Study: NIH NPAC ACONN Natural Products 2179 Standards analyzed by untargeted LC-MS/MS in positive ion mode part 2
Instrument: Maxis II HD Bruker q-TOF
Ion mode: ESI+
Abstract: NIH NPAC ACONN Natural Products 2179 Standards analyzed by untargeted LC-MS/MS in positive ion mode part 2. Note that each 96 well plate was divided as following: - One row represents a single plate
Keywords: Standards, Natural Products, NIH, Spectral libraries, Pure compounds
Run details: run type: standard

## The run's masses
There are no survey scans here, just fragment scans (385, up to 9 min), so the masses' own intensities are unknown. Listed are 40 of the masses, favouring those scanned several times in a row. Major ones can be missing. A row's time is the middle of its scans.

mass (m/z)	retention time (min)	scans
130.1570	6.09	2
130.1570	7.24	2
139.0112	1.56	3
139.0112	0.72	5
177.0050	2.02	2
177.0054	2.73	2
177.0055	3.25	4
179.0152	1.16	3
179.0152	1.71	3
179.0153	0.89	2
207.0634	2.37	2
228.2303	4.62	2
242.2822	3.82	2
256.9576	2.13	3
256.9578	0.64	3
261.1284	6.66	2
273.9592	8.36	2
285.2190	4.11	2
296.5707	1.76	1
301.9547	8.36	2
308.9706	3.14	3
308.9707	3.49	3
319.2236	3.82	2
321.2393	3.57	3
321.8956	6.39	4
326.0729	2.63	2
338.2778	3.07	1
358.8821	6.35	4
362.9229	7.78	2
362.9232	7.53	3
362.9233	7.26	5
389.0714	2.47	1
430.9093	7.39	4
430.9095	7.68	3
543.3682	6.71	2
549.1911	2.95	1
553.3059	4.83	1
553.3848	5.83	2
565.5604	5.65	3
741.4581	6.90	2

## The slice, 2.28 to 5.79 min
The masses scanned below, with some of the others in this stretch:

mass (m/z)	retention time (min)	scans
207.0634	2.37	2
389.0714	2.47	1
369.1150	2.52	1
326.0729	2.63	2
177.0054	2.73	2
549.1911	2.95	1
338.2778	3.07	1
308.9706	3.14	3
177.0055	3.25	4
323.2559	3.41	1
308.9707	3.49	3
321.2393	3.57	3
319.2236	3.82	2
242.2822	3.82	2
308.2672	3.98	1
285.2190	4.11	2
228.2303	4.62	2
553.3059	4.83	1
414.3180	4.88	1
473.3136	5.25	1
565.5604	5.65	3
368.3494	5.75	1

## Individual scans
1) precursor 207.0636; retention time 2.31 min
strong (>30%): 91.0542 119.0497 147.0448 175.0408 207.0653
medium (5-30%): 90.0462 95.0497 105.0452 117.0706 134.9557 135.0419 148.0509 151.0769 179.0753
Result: Composition C11H11O4+; not identified further. Estimated probability 0.97.
Chance of each structure for C11H12O5 [M+H-H2O]+: Sinapic acid, COc1cc(C=CC(=O)O)cc(OC)c1O 0.24; none of these 0.76

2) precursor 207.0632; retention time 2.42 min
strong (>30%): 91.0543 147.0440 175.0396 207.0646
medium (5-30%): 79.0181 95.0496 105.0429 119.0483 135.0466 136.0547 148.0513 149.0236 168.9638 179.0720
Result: Composition C11H11O4+; not identified further. Estimated probability 0.98.
Chance of each structure for C11H12O5 [M+H-H2O]+: Sinapic acid, COc1cc(C=CC(=O)O)cc(OC)c1O 0.24; none of these 0.76

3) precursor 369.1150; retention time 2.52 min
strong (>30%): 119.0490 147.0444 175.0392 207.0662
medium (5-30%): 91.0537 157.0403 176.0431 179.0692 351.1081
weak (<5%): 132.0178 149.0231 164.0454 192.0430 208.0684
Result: Composition C17H21O9+; not identified further. Estimated probability 1.00.
Chance of each structure for C17H22O10 [M+H-H2O]+: COc1cc(C=CC(=O)OC2C(O)C(O)OC(CO)C2O)cc(OC)c1O 0.06; Sinapoylhexoside, COc1cc(C=CC(=O)OC2OC(CO)C(O)C(O)C2O)cc(OC)c1O 0.05; COc1cc(C=CC(=O)OCC2OC(O)C(O)C(O)C2O)cc(OC)c1O 0.04; none of these 0.85

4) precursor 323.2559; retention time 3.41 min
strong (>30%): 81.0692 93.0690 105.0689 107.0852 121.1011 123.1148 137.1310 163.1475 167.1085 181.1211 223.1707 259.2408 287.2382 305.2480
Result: Composition C20H35O3+; not identified further. Estimated probability 0.99. Class: Prenol lipids.

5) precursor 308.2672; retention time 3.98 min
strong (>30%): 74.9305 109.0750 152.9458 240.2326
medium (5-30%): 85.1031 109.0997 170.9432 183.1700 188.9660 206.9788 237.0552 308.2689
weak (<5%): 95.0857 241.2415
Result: C18H34N3O+; most likely C18H33N3O as [M+H]+. No structure assigned. Estimated probability 0.94. Class: Fatty Acyls.
Chance of each structure for C18H33N3O [M+H]+: N-(3-imidazol-1-ylpropyl)dodecanamide, CCCCCCCCCCCC(=O)NCCCn1ccnc1 0.14; CCCCCCCCCCCC(=O)NCCCn1cccn1 (in silico) 0.12; none of these 0.74

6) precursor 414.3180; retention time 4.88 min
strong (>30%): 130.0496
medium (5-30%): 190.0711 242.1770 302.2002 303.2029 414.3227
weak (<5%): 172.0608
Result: C23H44NO5+; most likely C23H43NO5 as [M+H]+. No structure assigned. Estimated probability 0.93.

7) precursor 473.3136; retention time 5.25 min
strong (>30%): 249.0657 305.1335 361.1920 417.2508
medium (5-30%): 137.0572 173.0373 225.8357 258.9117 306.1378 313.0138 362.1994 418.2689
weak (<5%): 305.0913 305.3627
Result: C29H46O3P+; most likely C29H45O3P as [M+H]+. No structure assigned. Estimated probability 0.90. Class: Benzene and substituted derivatives.
Chance of each structure for C29H45O3P [M+H]+: CC(C)(C)c1ccc(OP(C)(=O)Oc2ccc(C(C)(C)C)cc2C(C)(C)C)c(C(C)(C)C)c1 0.25; bis(2,4-ditert-butylphenyl) methyl phosphite, COP(Oc1ccc(C(C)(C)C)cc1C(C)(C)C)Oc1ccc(C(C)(C)C)cc1C(C)(C)C 0.14; Cc1cc(C(C)(C)C)c(OP(O)Oc2ccc(C(C)(C)C)cc2C(C)(C)C)c(C(C)(C)C)c1 0.11; none of these 0.50

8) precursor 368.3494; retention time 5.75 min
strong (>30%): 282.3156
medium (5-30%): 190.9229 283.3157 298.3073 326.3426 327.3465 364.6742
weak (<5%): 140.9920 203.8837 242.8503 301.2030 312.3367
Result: Composition C23H46NO2+; not identified further. Estimated probability 0.99.

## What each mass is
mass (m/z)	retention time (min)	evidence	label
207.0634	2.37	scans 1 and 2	C11H11O4+
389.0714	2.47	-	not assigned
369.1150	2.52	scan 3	C17H21O9+
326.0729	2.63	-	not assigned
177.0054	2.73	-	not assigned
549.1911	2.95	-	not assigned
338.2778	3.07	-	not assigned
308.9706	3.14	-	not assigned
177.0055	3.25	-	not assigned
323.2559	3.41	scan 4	C20H35O3+
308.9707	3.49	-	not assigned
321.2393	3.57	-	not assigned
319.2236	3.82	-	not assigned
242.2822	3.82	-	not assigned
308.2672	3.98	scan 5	probably C18H33N3O [M+H]+
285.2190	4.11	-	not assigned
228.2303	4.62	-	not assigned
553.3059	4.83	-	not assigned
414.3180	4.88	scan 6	probably C23H43NO5 [M+H]+
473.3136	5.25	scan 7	probably C29H45O3P [M+H]+
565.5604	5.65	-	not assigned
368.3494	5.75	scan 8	C23H46NO2+